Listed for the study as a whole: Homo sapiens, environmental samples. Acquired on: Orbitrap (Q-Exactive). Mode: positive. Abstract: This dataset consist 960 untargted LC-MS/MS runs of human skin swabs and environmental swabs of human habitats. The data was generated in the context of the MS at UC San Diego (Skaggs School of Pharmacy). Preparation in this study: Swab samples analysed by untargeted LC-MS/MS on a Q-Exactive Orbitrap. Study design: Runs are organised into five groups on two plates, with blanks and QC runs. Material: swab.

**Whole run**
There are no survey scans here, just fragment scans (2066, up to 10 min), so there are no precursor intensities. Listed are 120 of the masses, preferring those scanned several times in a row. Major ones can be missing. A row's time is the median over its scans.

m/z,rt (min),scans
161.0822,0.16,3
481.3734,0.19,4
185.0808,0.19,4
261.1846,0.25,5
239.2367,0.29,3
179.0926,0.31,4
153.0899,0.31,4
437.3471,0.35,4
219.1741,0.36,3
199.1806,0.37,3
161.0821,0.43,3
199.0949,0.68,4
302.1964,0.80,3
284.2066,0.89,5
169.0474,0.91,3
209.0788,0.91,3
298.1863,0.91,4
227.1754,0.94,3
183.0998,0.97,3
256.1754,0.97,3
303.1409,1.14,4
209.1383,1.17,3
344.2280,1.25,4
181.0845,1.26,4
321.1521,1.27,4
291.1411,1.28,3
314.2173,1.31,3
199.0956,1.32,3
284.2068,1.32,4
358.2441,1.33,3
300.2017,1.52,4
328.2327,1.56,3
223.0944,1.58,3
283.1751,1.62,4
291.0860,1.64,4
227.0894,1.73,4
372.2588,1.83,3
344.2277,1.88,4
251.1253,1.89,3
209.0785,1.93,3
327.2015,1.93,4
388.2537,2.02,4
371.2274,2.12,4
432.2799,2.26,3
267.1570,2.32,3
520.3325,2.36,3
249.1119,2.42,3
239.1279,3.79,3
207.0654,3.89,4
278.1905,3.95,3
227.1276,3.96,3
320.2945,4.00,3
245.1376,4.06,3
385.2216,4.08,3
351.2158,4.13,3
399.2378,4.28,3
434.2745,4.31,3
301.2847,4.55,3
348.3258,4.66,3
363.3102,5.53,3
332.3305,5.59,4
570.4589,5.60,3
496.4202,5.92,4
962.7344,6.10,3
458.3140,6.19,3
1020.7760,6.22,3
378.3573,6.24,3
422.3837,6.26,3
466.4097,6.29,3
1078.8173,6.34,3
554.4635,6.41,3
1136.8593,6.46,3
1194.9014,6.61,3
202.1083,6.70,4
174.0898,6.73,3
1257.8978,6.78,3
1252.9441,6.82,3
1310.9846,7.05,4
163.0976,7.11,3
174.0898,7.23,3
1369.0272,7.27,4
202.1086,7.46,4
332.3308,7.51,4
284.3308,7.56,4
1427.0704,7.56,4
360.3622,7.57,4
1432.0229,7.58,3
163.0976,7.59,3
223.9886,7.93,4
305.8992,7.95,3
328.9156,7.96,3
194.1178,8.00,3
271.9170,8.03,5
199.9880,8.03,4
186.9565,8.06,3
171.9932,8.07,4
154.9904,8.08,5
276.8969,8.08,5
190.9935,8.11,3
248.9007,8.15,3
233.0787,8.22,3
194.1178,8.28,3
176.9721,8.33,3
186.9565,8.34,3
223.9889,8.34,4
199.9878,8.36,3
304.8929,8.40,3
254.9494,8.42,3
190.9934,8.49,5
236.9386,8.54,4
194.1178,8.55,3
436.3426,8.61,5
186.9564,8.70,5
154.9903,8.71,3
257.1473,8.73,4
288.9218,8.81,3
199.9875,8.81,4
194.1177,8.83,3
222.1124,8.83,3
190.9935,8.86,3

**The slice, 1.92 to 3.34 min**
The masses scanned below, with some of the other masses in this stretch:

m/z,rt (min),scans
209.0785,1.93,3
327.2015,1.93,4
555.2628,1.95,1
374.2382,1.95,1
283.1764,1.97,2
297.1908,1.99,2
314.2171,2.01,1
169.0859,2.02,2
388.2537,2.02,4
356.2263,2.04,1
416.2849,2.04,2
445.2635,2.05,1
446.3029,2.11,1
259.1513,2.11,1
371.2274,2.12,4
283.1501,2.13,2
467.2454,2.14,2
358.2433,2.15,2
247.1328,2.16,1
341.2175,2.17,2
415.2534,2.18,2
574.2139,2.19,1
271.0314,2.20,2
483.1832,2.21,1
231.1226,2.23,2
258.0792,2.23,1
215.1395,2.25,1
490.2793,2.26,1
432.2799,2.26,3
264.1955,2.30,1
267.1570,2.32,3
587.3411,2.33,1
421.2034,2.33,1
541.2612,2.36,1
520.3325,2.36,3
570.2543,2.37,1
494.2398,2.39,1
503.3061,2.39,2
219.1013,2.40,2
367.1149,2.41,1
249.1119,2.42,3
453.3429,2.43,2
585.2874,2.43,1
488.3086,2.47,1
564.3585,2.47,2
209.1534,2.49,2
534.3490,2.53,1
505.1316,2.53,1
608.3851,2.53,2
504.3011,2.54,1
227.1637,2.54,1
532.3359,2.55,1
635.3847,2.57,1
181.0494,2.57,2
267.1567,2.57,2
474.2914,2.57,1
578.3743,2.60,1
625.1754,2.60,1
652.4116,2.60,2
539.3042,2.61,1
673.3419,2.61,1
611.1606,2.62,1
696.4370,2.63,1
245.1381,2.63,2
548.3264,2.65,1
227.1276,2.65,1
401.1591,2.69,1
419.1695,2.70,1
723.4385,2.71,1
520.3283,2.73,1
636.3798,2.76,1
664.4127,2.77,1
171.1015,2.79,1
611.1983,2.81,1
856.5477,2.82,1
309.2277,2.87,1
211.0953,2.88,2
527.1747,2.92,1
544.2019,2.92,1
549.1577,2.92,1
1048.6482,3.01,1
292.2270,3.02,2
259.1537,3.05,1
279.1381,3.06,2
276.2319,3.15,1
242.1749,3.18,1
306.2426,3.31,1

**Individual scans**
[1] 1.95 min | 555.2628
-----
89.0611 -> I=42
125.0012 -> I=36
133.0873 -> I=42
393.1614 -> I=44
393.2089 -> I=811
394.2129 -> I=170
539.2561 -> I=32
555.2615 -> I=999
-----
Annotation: Ion C22H44NaO14+, likely [M+Na]+ of C22H44O14; structure open. Likely class: Organooxygen compounds. Another ion of the same compound would help confirm this.
Peak assignments: 393.1614 = C13H29O13+ loss of C9H15NaO; 393.2089 = C16H34NaO9+ loss of C6H10O5; 555.2615 = precursor

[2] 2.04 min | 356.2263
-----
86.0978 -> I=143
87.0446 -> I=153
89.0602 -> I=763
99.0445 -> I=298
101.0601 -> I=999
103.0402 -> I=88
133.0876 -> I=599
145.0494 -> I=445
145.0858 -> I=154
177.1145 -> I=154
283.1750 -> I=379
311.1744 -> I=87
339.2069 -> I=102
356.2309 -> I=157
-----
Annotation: Ion C15H34NO8+, likely [M+NH4]+ of C15H30O8; structure open. Likely class: Organooxygen compounds.
Candidates for C15H30O8 [M+NH4]+, with the chance of each: OCCOCCOCCOCCOCCOCCOCC1CO1 12%; O=CCCOCCOCCOCCOCCOCCOCCO (in silico) 6%; CC(=O)COCCOCCOCCOCCOCCOCCO (in silico) 4%; other 78%
Peak assignments: 87.0446 = C4H7O2+; 89.0602 = C4H9O2+; 99.0445 = C5H7O2+; 101.0601 = C5H9O2+; 145.0494 = C6H9O4+; 145.0858 = C7H13O3+; 177.1145 = C11H15NO+•; 283.1750 = C12H27O7+ loss of C3H7NO; 356.2309 = precursor

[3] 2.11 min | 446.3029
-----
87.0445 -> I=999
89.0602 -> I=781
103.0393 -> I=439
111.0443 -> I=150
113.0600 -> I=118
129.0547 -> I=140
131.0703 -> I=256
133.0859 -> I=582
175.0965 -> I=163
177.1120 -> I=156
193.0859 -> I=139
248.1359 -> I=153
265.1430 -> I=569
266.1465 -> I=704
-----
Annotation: Fragments with one fitting formula: 131.0703 C6H11O3+, 129.0547 C6H9O3+, 113.0600 C6H9O2+, 111.0443 C6H7O2+, 103.0393 C4H7O3+, 89.0602 C4H9O2+, 87.0445 C4H7O2+. Formula: undetermined. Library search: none.

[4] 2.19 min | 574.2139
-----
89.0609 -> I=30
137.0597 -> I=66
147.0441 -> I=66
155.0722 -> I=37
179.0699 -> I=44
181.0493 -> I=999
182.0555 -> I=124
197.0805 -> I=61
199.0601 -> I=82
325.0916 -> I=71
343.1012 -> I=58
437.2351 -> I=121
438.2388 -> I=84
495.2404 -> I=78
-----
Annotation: Ion C25H36NO14+, likely [M+NH4]+ of C25H32O14; structure open. Likely class: Tannins.
Peak assignments: 137.0597 = C8H9O2+; 147.0441 = C9H7O2+; 179.0699 = C10H11O3+; 181.0493 = C9H9O4+; 197.0805 = C10H13O4+; 199.0601 = C9H11O5+; 325.0916 = C15H17O8+; 343.1012 = C15H19O9+

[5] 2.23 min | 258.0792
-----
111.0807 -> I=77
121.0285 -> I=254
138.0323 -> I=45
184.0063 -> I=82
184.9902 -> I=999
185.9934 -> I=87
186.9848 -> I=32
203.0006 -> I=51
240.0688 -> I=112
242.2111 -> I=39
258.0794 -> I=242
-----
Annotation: Ion C11H16NO4S+, likely [M+H]+ of C11H15NO4S; structure open. Likely class: Benzene and substituted derivatives.
Peak assignments: 111.0807 = C7H11O+ loss of C4H5NO3S; 121.0285 = C7H5O2+ loss of C4H11NO2S; 184.0063 = C7H6NO3S+ loss of C4H10O; 184.9902 = C7H5O4S+ loss of C4H11N; 240.0688 = C11H14NO3S+ loss of H2O; 258.0794 = precursor

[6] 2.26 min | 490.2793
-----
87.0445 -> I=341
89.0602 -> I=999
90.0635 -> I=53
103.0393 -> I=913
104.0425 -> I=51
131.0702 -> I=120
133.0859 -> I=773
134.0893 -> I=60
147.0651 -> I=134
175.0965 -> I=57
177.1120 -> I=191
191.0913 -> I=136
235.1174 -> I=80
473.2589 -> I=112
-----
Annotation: Candidate ion formulas, none certain: C27H40NO7+, score 0.75. Assuming C27H40NO7+: assigned ions: 235.1174 C10H19O6+, 191.0913 C8H15O5+, 175.0965 C8H15O4+, 147.0651 C6H11O4+, 131.0702 C6H11O3+, 103.0393 C4H7O3+, 87.0445 C4H7O2+. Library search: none.

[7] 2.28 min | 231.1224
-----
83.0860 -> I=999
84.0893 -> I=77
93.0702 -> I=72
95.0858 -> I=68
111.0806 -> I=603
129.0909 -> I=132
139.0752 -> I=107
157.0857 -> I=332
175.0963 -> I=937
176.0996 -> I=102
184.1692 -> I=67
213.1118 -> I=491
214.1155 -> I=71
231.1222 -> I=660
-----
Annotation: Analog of Suberyl glycine (O=C(O)CCCCCCC(O)=NCC(=O)O); mass difference -0.9952, +CH -N. 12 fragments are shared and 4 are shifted. That gives C11H18O5 ([M+H]+). The formula is firmer than the structure.
Peak assignments: 83.0860 = C6H11+ loss of C5H8O5; 93.0702 = C7H9+ loss of C4H10O5; 95.0858 = C7H11+ loss of C4H8O5; 111.0806 = C7H11O+ loss of C4H8O4; 129.0909 = C7H13O2+ loss of C4H6O3; 139.0752 = C8H11O2+ loss of C3H8O3; 157.0857 = C8H13O3+ loss of C3H6O2; 175.0963 = C8H15O4+ loss of C3H4O; 213.1118 = C11H17O4+ loss of H2O; 231.1222 = precursor

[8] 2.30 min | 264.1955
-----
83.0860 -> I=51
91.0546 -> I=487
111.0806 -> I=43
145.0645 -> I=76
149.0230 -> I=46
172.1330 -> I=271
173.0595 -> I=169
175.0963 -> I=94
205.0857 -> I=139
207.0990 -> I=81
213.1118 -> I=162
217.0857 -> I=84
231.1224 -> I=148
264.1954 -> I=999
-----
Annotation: Ion C16H26NO2+, likely [M]+ of C16H26NO2; structure open.
Peak assignments: 83.0860 = C6H11+ loss of C10H15NO2; 91.0546 = C7H7+ loss of C9H19NO2; 111.0806 = C7H11O+ loss of C9H15NO; 145.0645 = C10H9O+; 172.1330 = C9H18NO2+ loss of C7H8; 264.1954 = precursor

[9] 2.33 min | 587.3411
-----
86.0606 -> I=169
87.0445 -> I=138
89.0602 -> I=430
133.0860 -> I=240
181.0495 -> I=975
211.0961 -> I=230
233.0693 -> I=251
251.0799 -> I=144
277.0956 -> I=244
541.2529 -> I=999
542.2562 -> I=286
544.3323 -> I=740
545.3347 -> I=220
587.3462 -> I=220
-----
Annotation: Fragments with one fitting formula: 89.0602 C4H9O2+, 87.0445 C4H7O2+, 86.0606 C4H8NO+. Formula: undetermined. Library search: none.

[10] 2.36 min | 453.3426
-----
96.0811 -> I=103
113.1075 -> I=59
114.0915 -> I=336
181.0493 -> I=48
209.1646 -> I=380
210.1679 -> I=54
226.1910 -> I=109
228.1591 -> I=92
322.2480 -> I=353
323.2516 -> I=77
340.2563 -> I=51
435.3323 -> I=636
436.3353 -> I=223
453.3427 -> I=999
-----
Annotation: Ion formula C24H45N4O4+; adduct and structure open.
Peak assignments: 96.0811 = C6H10N+; 113.1075 = C6H13N2+; 114.0915 = C6H12NO+; 181.0493 = C9H9O4+; 209.1646 = C12H21N2O+; 226.1910 = C12H24N3O+; 228.1591 = C12H22NO3+; 322.2480 = C18H32N3O2+ loss of C6H13NO2; 435.3323 = C24H43N4O3+ loss of H2O; 453.3427 = precursor

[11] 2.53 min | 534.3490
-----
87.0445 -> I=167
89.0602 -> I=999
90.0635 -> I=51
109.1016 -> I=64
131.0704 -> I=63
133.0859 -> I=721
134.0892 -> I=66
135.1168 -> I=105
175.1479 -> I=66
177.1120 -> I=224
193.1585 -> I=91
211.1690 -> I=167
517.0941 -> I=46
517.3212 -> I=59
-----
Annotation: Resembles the [M+NH4]+ spectrum of undecaethylene glycol (OCCOCCOCCOCCOCCOCCOCCOCCOCCOCCOCCO, m/z 520.3328); the precursor differs by +CH2. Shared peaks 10, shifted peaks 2. Formula C23H48O12, [M+NH4]+. Most simply one more CH2 (methylated form or homolog), position undetermined. The link is tentative.
Peak assignments: 87.0445 = C4H7O2+; 89.0602 = C4H9O2+; 131.0704 = C6H11O3+; 177.1120 = C8H17O4+; 517.3212 = C23H49O12+ loss of NH3

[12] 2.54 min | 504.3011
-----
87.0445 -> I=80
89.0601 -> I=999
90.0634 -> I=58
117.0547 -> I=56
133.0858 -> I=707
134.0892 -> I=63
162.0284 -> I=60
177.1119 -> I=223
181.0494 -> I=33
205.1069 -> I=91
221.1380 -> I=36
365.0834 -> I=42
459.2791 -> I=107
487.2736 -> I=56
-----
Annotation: Ion C21H46NO12+, likely [M+NH4]+ of C21H42O12; structure open. Likely class: Carboxylic acids and derivatives.
Candidates for C21H42O12 [M+NH4]+, with the chance of each: O=C(O)CCOCCOCCOCCOCCOCCOCCOCCOCCOCCO 15%; COC(=O)COCCOCCOCCOCCOCCOCCOCCOCCOCCO 7%; other 78%
Peak assignments: 87.0445 = C4H7O2+; 89.0601 = C4H9O2+; 117.0547 = C5H9O3+; 177.1119 = C8H17O4+; 205.1069 = C9H17O5+; 459.2791 = C20H43O11+ loss of CH3NO; 487.2736 = C21H43O12+ loss of NH3

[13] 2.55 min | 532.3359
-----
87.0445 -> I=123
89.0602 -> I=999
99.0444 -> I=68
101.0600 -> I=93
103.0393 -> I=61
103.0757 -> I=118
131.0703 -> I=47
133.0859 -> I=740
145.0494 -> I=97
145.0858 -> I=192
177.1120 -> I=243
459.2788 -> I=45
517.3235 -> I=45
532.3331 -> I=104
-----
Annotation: [M+NH4]+ of C23H46O12; best candidate, uncertain: CCOC(=O)CCOCCOCCOCCOCCOCCOCCOCCOCCOCCO. Likely class: Carboxylic acids and derivatives.
Candidates for C23H46O12 [M+NH4]+, with the chance of each: CCOC(=O)CCOCCOCCOCCOCCOCCOCCOCCOCCOCCO 62%; OCCOCCOCCOCCOCCOCCOCCOCCOCCOCCOCC1CO1 6%; other 32%
Peak assignments: 87.0445 = C4H7O2+; 89.0602 = C4H9O2+; 99.0444 = C5H7O2+; 101.0600 = C5H9O2+; 103.0393 = C4H7O3+; 103.0757 = C5H11O2+; 131.0703 = C6H11O3+; 145.0494 = C6H9O4+; 145.0858 = C7H13O3+; 177.1120 = C8H17O4+; 459.2788 = C20H43O11+ loss of C3H7NO; 532.3331 = precursor

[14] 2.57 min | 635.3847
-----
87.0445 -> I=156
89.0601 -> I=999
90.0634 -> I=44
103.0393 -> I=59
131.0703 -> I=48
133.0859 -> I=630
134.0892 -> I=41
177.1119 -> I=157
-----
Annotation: [M+H]+ of C28H58O15, probably HO-PEG14-OH, OCCOCCOCCOCCOCCOCCOCCOCCOCCOCCOCCOCCOCCOCCO.
Candidates for C28H58O15 [M+H]+, with the chance of each: HO-PEG14-OH, OCCOCCOCCOCCOCCOCCOCCOCCOCCOCCOCCOCCOCCOCCO 83%; other 17%
Peak assignments: 87.0445 = C4H7O2+; 89.0601 = C4H9O2+ (piece *CCOCCO); 103.0393 = C4H7O3+; 131.0703 = C6H11O3+; 177.1119 = C8H17O4+ (piece *CCOCCOCCOCCO)

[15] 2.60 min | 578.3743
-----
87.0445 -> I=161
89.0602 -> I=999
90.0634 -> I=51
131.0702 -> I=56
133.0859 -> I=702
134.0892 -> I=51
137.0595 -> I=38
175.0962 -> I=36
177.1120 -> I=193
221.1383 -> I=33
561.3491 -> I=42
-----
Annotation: Ion C25H56NO13+, likely [M+NH4]+ of C25H52O13; structure open. Likely class: Organooxygen compounds.
Peak assignments: 87.0445 = C4H7O2+; 89.0602 = C4H9O2+; 131.0702 = C6H11O3+; 177.1120 = C8H17O4+; 561.3491 = C25H53O13+ loss of NH3

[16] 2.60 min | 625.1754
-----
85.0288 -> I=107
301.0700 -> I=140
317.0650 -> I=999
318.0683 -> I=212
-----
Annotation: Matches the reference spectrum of isorhamnetin-3-O-rutinoside. Formula C28H32O16, ion [M+H]+, structure c1(O)ccc(-c2oc3cc(O)cc(O)c3c(=O)c2OC2OC(COC3OC(C)C(O)C(O)C3O)C(O)C(O)C2O)cc1OC. The spectrum does not separate it from Isorhamnetin 3-O-neohesperidoside (COc1cc(-c2oc3cc(O)cc(O)c3c(=O)c2OC2OC(CO)C(O)C(O)C2OC2OC(C)C(O)C(O)C2O)ccc1O). (Phenylpropanoids and polyketides > Flavonoids).
Peak assignments: 85.0288 = C4H5O2+; 317.0650 = C16H13O7+

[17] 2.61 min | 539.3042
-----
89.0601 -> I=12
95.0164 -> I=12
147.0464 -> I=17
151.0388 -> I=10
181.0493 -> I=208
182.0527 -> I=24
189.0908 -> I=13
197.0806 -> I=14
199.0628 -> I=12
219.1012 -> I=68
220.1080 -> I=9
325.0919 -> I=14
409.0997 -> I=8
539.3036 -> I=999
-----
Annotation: Elutes with scan 11, and together they fit one molecule, C23H48O12, as [M+NH4]+ there and [M+Na]+ here. [M+Na]+ of C23H48O12; best candidate, uncertain: COCCOCCOCCOCCOCCOCCOCCOCCOCCOCCOCCO. Likely class: Organooxygen compounds. Another ion of the same compound would help confirm this.
Peak assignments: 89.0601 = C4H9O2+; 151.0388 = C8H7O3+; 181.0493 = C9H9O4+; 189.0908 = C12H13O2+; 197.0806 = C10H13O4+; 219.1012 = C13H15O3+; 539.3036 = precursor

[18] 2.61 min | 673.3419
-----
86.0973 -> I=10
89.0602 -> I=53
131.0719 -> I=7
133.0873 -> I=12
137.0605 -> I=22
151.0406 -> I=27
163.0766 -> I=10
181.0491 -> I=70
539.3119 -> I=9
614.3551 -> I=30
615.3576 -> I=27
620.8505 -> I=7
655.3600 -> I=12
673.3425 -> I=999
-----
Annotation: Appears at about the same time as scan 14, and together they fit one molecule, C28H58O15, as [M+H]+ there and [M+K]+ here. Without that clue: Fragments with one fitting formula: 137.0605 C8H9O2+, 89.0602 C4H9O2+. Formula: undetermined. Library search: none.

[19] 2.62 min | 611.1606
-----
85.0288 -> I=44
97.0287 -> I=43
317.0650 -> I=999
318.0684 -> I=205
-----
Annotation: Ion formula C27H31O16+; adduct and structure open. Likely class: Flavonoids.
Peak assignments: 85.0288 = C4H5O2+; 97.0287 = C5H5O2+; 317.0650 = C16H13O7+

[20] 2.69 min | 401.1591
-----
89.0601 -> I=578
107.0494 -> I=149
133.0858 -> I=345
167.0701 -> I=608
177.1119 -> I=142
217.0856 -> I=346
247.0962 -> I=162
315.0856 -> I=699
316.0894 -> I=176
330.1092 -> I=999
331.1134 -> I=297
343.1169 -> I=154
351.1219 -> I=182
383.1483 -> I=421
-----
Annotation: Reads as calcium adduct ion (CaC16H29N2O7+).

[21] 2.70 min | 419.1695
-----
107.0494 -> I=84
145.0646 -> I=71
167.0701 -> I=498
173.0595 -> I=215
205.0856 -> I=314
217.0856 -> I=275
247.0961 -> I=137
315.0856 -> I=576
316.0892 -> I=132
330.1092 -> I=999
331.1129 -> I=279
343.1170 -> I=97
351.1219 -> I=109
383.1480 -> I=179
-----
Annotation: [M+H]+ of C22H26O8; probably syringaresinol, COc1cc(C2OCC3C(c4cc(OC)c(O)c(OC)c4)OCC23)cc(OC)c1O or a near isomer.
Candidates for C22H26O8 [M+H]+, with the chance of each: syringaresinol, COc1cc(C2OCC3C(c4cc(OC)c(O)c(OC)c4)OCC23)cc(OC)c1O 44%; other 56%
Peak assignments: 107.0494 = C7H7O+; 145.0646 = C10H9O+; 167.0701 = C9H11O3+; 173.0595 = C11H9O2+; 205.0856 = C12H13O3+; 217.0856 = C13H13O3+; 247.0961 = C14H15O4+ loss of C8H12O4; 315.0856 = C17H15O6+ loss of C5H12O2; 330.1092 = C18H18O6+•; 343.1170 = C19H19O6+ loss of C3H8O2; 351.1219 = C21H19O5+; 383.1480 = C22H23O6+ loss of 2 H2O

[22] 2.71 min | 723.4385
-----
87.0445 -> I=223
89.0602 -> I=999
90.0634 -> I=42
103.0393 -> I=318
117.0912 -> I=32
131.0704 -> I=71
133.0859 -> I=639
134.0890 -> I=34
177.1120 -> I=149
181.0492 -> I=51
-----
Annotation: C32H66O17, seen as [M+H]+; assigned to HO-PEG16-OH, OCCOCCOCCOCCOCCOCCOCCOCCOCCOCCOCCOCCOCCOCCOCCOCCO. Likely class: Organooxygen compounds.
Candidates for C32H66O17 [M+H]+, with the chance of each: HO-PEG16-OH, OCCOCCOCCOCCOCCOCCOCCOCCOCCOCCOCCOCCOCCOCCOCCOCCO 93%; other 7%
Peak assignments: 87.0445 = C4H7O2+; 89.0602 = C4H9O2+ (piece *CCOCCO); 103.0393 = C4H7O3+; 131.0704 = C6H11O3+; 177.1120 = C8H17O4+ (piece *CCOCCOCCOCCO); 181.0492 = C9H9O4+

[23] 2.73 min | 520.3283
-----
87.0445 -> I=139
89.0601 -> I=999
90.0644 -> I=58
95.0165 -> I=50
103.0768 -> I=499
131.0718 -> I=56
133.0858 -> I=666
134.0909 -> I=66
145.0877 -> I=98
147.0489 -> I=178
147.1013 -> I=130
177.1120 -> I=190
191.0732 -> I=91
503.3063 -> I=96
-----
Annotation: Fragments with one fitting formula: 89.0601 C4H9O2+, 87.0445 C4H7O2+. Formula: undetermined. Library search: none.

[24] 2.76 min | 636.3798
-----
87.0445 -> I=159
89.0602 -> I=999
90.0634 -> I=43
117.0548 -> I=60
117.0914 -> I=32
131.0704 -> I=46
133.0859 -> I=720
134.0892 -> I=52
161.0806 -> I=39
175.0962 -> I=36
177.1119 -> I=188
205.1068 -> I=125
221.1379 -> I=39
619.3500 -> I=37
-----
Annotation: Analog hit: HO-PEG13-OH | OCCOCCOCCOCCOCCOCCOCCOCCOCCOCCOCCOCCOCCO | [M+NH4]+ | delta +27.9949 | +CO. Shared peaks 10, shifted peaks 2. So [M+NH4]+ of C27H54O15. The link is tentative.
Peak assignments: 87.0445 = C4H7O2+; 89.0602 = C4H9O2+; 117.0548 = C5H9O3+; 117.0914 = C6H13O2+; 161.0806 = C7H13O4+; 177.1119 = C8H17O4+; 205.1068 = C9H17O5+; 221.1379 = C10H21O5+

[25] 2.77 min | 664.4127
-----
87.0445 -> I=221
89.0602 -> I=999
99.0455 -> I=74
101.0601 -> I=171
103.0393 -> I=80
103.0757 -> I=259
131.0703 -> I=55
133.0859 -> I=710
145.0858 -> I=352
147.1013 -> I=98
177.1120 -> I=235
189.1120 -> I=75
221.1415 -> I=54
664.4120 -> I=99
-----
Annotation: Ion C29H62NO15+, likely [M+NH4]+ of C29H58O15; structure open.
Candidates for C29H58O15 [M+NH4]+, with the chance of each: CCOC(=O)CCOCCOCCOCCOCCOCCOCCOCCOCCOCCOCCOCCOCCO 48%; OCCOCCOCCOCCOCCOCCOCCOCCOCCOCCOCCOCCOCCOCC1CO1 6%; CC1(C)OCC(COCOCCOCCOCCOCCOCCOCCOCCOCCOCCOCCOCCO)O1 4%; other 42%
Peak assignments: 87.0445 = C4H7O2+; 89.0602 = C4H9O2+; 101.0601 = C5H9O2+; 103.0393 = C4H7O3+; 103.0757 = C5H11O2+; 131.0703 = C6H11O3+; 145.0858 = C7H13O3+; 147.1013 = C7H15O3+; 177.1120 = C8H17O4+; 189.1120 = C9H17O4+; 664.4120 = precursor

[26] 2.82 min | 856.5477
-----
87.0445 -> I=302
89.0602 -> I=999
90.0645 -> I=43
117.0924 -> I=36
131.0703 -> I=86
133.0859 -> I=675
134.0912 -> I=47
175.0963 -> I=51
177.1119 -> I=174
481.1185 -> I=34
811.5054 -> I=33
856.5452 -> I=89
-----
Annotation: Tentative composition C38H82NO19+. Likely class: Organooxygen compounds.
Candidates for C38H78O19 [M+NH4]+, with the chance of each: CCC(CO)(COCCOCCOCCOCCOCCOCCOCCOCCO)COCCOCCOCCOCCOCCOCCOCCOCCO (in silico) 8%; OCCOCCOCCOCCOCCOCCOCCOCCOCCCCOCCOCCOCCOCCOCCOCCOCCOCCOCCO 4%; other 88%
Peak assignments: 87.0445 = C4H7O2+; 89.0602 = C4H9O2+; 131.0703 = C6H11O3+; 175.0963 = C8H15O4+; 177.1119 = C8H17O4+; 856.5452 = precursor

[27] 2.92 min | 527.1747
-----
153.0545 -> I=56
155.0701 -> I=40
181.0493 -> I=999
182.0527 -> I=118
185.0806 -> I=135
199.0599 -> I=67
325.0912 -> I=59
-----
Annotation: [M+H]+ of C24H30O13; a weak lead is COc1cc(C(=O)OCC2OC(Oc3cc(OC)c(OC)c(OC)c3)C(O)C(O)C2O)cc(OC)c1O or something close to it. Likely class: Tannins.
Candidates for C24H30O13 [M+H]+, with the chance of each: COc1cc(C(=O)OCC2OC(Oc3cc(OC)c(OC)c(OC)c3)C(O)C(O)C2O)cc(OC)c1O 12%; COc1cc(OC)c(OC2OC(COC(=O)c3cc(OC)c(O)c(OC)c3)C(O)C(O)C2O)c(OC)c1 (in silico) 4%; other 84%
Peak assignments: 153.0545 = C8H9O3+; 155.0701 = C8H11O3+; 181.0493 = C9H9O4+; 185.0806 = C9H13O4+; 199.0599 = C9H11O5+; 325.0912 = C15H17O8+

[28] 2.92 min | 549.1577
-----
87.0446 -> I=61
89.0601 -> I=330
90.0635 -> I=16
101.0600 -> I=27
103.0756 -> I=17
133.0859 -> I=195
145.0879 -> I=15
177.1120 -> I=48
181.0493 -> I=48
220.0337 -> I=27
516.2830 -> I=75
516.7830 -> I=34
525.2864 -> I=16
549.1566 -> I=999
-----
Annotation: Appears at about the same time as scan 27, and the two masses fit one molecule, C24H30O13, as [M+H]+ there and [M+Na]+ here. The ion is then C24H30NaO13+.
Peak assignments: 87.0446 = C4H7O2+; 89.0601 = C4H9O2+; 101.0600 = C5H9O2+; 103.0756 = C5H11O2+; 177.1120 = C8H17O4+; 181.0493 = C9H9O4+; 549.1566 = precursor

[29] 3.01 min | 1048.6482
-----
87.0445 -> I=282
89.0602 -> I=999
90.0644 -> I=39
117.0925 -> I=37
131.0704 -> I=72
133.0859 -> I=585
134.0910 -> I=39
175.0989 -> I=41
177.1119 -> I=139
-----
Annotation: [M+NH4]+ of C46H94O24; best candidate, uncertain: OCCOCCOCCOCCOCCOCCOCCOCCOCCOCCOCCOCCOCCOCCOCCOCCOCCOCCOCCOCCOCCOCCOCCO.
Candidates for C46H94O24 [M+NH4]+, with the chance of each: OCCOCCOCCOCCOCCOCCOCCOCCOCCOCCOCCOCCOCCOCCOCCOCCOCCOCCOCCOCCOCCOCCOCCO 67%; other 33%
Peak assignments: 87.0445 = C4H7O2+; 89.0602 = C4H9O2+; 131.0704 = C6H11O3+; 177.1119 = C8H17O4+

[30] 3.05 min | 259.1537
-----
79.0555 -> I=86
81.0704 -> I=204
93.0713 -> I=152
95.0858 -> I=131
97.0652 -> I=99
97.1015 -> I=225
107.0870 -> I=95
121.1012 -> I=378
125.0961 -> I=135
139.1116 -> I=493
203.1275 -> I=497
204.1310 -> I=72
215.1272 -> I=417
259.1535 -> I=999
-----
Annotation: Tentative composition C13H23O5+.
Peak assignments: 81.0704 = C6H9+ loss of C7H14O5; 95.0858 = C7H11+ loss of C6H12O5; 97.0652 = C6H9O+ loss of C7H14O4; 97.1015 = C7H13+ loss of C6H10O5; 121.1012 = C9H13+ loss of C4H10O5; 125.0961 = C8H13O+ loss of C5H10O4; 139.1116 = C9H15O+ loss of C4H8O4; 203.1275 = C10H19O4+ loss of C3H4O; 215.1272 = C11H19O4+ loss of C2H4O; 259.1535 = precursor

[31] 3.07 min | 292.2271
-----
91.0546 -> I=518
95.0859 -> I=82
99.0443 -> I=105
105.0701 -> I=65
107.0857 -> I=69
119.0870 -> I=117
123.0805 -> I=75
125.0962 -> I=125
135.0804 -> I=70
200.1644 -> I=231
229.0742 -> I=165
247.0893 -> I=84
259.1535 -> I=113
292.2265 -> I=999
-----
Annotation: Ion formula C18H30NO2+; adduct and structure open.
Candidates, with the chance of each: Nandrolone, CC12CCC3C4CCC(=O)C=C4CCC3C1CCC2O as [M+NH4]+ 26%; CC12CCC3C4CCC(O)C=C4CCC3C1CC(O)C2N as [M+H]+ 3%; CNOC(C)(C)C=CCCC1=CCC2C(=O)CCCC12C as [M+H]+ 3%; other 68%
Peak assignments: 91.0546 = C7H7+; 95.0859 = C7H11+ loss of C11H19NO2; 99.0443 = C5H7O2+ loss of C13H23N; 105.0701 = C8H9+ loss of C10H21NO2; 107.0857 = C8H11+ loss of C10H19NO2; 123.0805 = C8H11O+ loss of C10H19NO; 125.0962 = C8H13O+ loss of C10H17NO; 135.0804 = C9H11O+ loss of C9H19NO; 200.1644 = C11H22NO2+ loss of C7H8; 292.2265 = precursor

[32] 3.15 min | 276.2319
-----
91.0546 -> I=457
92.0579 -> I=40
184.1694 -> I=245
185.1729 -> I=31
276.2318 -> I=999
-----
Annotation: Ion C18H30NO+, likely [M]+ of C18H30NO; structure open.
Candidates for C18H30NO [M]+, with the chance of each: CC(=O)CCCCCCC[N+](C)(C)Cc1ccccc1 (in silico) 21%; other 79%
Peak assignments: 91.0546 = C7H7+ loss of C11H23NO; 184.1694 = C11H22NO+ loss of C7H8; 276.2318 = precursor

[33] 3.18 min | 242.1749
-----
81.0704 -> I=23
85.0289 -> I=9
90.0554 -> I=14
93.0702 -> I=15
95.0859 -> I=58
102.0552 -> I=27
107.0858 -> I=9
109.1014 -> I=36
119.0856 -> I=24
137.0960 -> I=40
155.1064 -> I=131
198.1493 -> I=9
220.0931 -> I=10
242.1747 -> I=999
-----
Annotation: Ion formula C13H24NO3+; adduct and structure open.
Peak assignments: 81.0704 = C6H9+ loss of C7H15NO3; 85.0289 = C4H5O2+ loss of C9H19NO; 90.0554 = C3H8NO2+ loss of C10H16O; 93.0702 = C7H9+ loss of C6H15NO3; 95.0859 = C7H11+ loss of C6H13NO3; 102.0552 = C4H8NO2+ loss of C9H16O; 107.0858 = C8H11+ loss of C5H13NO3; 109.1014 = C8H13+ loss of C5H11NO3; 119.0856 = C9H11+; 137.0960 = C9H13O+ loss of C4H11NO2; 155.1064 = C9H15O2+ loss of C4H9NO; 198.1493 = C11H20NO2+ loss of C2H4O; 242.1747 = precursor

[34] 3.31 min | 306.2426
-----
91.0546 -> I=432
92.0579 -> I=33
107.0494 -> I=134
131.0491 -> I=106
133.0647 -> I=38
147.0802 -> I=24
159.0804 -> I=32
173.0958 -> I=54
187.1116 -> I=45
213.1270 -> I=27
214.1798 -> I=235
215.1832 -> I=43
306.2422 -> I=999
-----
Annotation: Ion C19H32NO2+, likely [M]+ of C19H32NO2; structure open.
Candidates for C19H32NO2 [M]+, with the chance of each: C[N+](C)(CCCCCCCCCC(=O)O)Cc1ccccc1 (in silico) 14%; other 86%
Peak assignments: 91.0546 = C7H7+; 107.0494 = C7H7O+ loss of C12H25NO; 131.0491 = C9H7O+; 133.0647 = C9H9O+ loss of C10H23NO; 147.0802 = C10H11O+ loss of C9H21NO; 159.0804 = C11H11O+; 214.1798 = C12H24NO2+ loss of C7H8; 306.2422 = precursor

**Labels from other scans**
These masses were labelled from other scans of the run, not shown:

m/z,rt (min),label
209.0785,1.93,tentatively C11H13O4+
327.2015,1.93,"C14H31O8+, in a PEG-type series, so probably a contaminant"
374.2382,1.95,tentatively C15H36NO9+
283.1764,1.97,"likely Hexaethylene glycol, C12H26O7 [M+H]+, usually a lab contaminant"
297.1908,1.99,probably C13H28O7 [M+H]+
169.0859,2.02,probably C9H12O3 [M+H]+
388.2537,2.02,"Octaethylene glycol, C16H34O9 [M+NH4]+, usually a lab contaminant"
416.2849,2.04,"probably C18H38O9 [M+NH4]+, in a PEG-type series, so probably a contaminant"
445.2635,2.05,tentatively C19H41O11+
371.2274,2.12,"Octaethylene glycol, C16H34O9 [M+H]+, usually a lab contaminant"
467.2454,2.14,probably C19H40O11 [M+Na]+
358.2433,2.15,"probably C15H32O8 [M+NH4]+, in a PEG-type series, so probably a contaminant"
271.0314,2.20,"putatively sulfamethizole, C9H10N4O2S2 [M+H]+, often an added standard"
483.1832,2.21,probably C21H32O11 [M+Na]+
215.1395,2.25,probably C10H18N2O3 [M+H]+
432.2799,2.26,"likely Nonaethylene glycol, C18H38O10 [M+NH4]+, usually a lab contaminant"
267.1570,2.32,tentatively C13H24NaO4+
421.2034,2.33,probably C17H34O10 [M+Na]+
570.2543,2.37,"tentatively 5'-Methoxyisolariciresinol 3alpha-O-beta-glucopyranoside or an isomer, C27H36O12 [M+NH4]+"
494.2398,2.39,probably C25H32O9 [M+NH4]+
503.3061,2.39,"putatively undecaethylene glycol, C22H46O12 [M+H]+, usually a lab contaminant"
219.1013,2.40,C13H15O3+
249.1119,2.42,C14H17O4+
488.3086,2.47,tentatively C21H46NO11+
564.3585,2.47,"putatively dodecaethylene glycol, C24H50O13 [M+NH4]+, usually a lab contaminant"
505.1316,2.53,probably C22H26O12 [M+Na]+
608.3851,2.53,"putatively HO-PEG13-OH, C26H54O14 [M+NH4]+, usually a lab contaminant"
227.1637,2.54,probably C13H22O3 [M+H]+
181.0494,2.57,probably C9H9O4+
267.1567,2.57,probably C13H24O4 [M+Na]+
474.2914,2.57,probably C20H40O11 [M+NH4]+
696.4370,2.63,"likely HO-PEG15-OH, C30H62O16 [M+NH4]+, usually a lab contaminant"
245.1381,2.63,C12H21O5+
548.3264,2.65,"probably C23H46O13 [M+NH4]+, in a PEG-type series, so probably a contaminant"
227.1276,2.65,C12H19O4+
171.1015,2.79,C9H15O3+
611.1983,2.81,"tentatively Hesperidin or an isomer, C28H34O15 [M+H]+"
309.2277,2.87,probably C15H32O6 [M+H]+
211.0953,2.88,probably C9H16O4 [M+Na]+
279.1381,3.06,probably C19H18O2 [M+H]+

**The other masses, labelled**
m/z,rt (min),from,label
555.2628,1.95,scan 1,probably C22H44O14 [M+Na]+
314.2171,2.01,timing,probably [M+NH4]+ of the molecule that gives 297.1908 (C13H28O7)
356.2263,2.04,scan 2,probably C15H30O8 [M+NH4]+
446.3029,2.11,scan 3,unassigned
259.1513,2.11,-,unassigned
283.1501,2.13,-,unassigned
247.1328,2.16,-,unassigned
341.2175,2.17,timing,"probably [M+H]+ of the molecule that gives 358.2433 (C15H32O8), in a PEG-type series, so probably a contaminant"
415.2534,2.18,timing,"probably [M+H]+ of the molecule that gives 432.2799 (likely Nonaethylene glycol), usually a lab contaminant"
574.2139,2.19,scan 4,probably C25H32O14 [M+NH4]+
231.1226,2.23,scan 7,probably C11H18O5 [M+H]+
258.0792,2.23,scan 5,probably C11H15NO4S [M+H]+
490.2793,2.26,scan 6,unassigned
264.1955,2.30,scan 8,probably C16H26NO2 [M]+
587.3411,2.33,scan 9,unassigned
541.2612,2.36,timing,"probably [M+K]+ of the molecule that gives 503.3061 (putatively undecaethylene glycol), usually a lab contaminant"
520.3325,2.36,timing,"probably [M+NH4]+ of the molecule that gives 503.3061 (putatively undecaethylene glycol), usually a lab contaminant"
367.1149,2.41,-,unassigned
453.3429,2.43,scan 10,C24H45N4O4+
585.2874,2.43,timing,"probably [M+K]+ of the molecule that gives 564.3585 (putatively dodecaethylene glycol), usually a lab contaminant"
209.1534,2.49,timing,probably [M+H-H2O]+ of the molecule that gives 227.1637 (C13H22O3)
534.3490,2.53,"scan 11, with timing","probably [M+NH4]+ of the molecule that gives 539.3042 (tentatively COCCOCCOCCOCCOCCOCCOCCOCCOCCOCCOCCO), usually a lab contaminant"
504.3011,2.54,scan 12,"probably C21H42O12 [M+NH4]+, in a PEG-type series, so probably a contaminant"
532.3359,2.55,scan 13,"tentatively CCOC(=O)CCOCCOCCOCCOCCOCCOCCOCCOCCOCCO, C23H46O12 [M+NH4]+, usually a lab contaminant"
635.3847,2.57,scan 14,"likely HO-PEG14-OH, C28H58O15 [M+H]+, usually a lab contaminant"
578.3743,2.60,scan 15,"probably C25H52O13 [M+NH4]+, in a PEG-type series, so probably a contaminant"
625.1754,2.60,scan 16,"putatively isorhamnetin-3-O-rutinoside or an isomer, C28H32O16 [M+H]+"
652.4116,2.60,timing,"probably [M+NH4]+ of the molecule that gives 635.3847 (likely HO-PEG14-OH), usually a lab contaminant"
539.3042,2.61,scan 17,"tentatively COCCOCCOCCOCCOCCOCCOCCOCCOCCOCCOCCO, C23H48O12 [M+Na]+, usually a lab contaminant"
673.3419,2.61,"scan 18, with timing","probably [M+K]+ of the molecule that gives 635.3847 (likely HO-PEG14-OH), usually a lab contaminant"
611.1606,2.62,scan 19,C27H31O16+
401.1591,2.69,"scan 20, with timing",probably [M+H-H2O]+ of the molecule that gives 419.1695 (likely syringaresinol or an isomer)
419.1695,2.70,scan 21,"likely syringaresinol or an isomer, C22H26O8 [M+H]+"
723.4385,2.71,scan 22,"HO-PEG16-OH, C32H66O17 [M+H]+, usually a lab contaminant"
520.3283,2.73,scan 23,unassigned
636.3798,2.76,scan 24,"probably C27H54O15 [M+NH4]+, in a PEG-type series, so probably a contaminant"
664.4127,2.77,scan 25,probably C29H58O15 [M+NH4]+
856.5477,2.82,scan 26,"tentatively C38H82NO19+, in a PEG-type series, so probably a contaminant"
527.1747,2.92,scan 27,"tentatively COc1cc(C(=O)OCC2OC(Oc3cc(OC)c(OC)c(OC)c3)C(O)C(O)C2O)cc(OC)c1O or an isomer, C24H30O13 [M+H]+"
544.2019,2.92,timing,probably [M+NH4]+ of the molecule that gives 527.1747 (C24H30O13)
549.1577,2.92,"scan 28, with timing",probably [M+Na]+ of the molecule that gives 527.1747 (C24H30O13)
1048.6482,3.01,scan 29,"tentatively OCCOCCOCCOCCOCCOCCOCCOCCOCCOCCOCCOCCOCCOCCOCCOCCOCCOCCOCCOCCOCCOCCOCCO, C46H94O24 [M+NH4]+, usually a lab contaminant"
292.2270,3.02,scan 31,C18H30NO2+
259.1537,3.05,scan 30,tentatively C13H23O5+
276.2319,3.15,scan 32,probably C18H30NO [M]+
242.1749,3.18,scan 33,C13H24NO3+
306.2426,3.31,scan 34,probably C19H32NO2 [M]+

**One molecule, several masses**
- At 1.99 min, 2 masses probably come from one molecule, C13H28O7: 297.1908 [M+H]+ and 314.2171 [M+NH4]+.
- At 2.15 min, 2 masses probably come from one molecule, C15H32O8, in a PEG-type series, so probably a contaminant: 358.2433 [M+NH4]+ and 341.2175 [M+H]+.
- At 2.26 min, 2 masses probably come from one molecule, likely Nonaethylene glycol (C18H38O10), usually a lab contaminant: 432.2799 [M+NH4]+ and 415.2534 [M+H]+.
- At 2.39 min, 3 masses probably come from one molecule, putatively undecaethylene glycol (C22H46O12), usually a lab contaminant: 503.3061 [M+H]+, 520.3325 [M+NH4]+ and 541.2612 [M+K]+.
- At 2.47 min, 2 masses probably come from one molecule, putatively dodecaethylene glycol (C24H50O13), usually a lab contaminant: 564.3585 [M+NH4]+ and 585.2874 [M+K]+.
- At 2.54 min, 2 masses probably come from one molecule, C13H22O3: 227.1637 [M+H]+ and 209.1534 [M+H-H2O]+.
- At 2.57 min, 3 masses probably come from one molecule, likely HO-PEG14-OH (C28H58O15), usually a lab contaminant: 635.3847 [M+H]+, 652.4116 [M+NH4]+ and 673.3419 [M+K]+.
- At 2.61 min, 2 masses probably come from one molecule, tentatively COCCOCCOCCOCCOCCOCCOCCOCCOCCOCCOCCO (C23H48O12), usually a lab contaminant: 539.3042 [M+Na]+ and 534.3490 [M+NH4]+.
- At 2.70 min, 2 masses probably come from one molecule, likely syringaresinol or an isomer (C22H26O8): 419.1695 [M+H]+ and 401.1591 [M+H-H2O]+.
- At 2.92 min, 3 masses probably come from one molecule, tentatively COc1cc(C(=O)OCC2OC(Oc3cc(OC)c(OC)c(OC)c3)C(O)C(O)C2O)cc(OC)c1O or an isomer (C24H30O13): 527.1747 [M+H]+, 549.1577 [M+Na]+ and 544.2019 [M+NH4]+.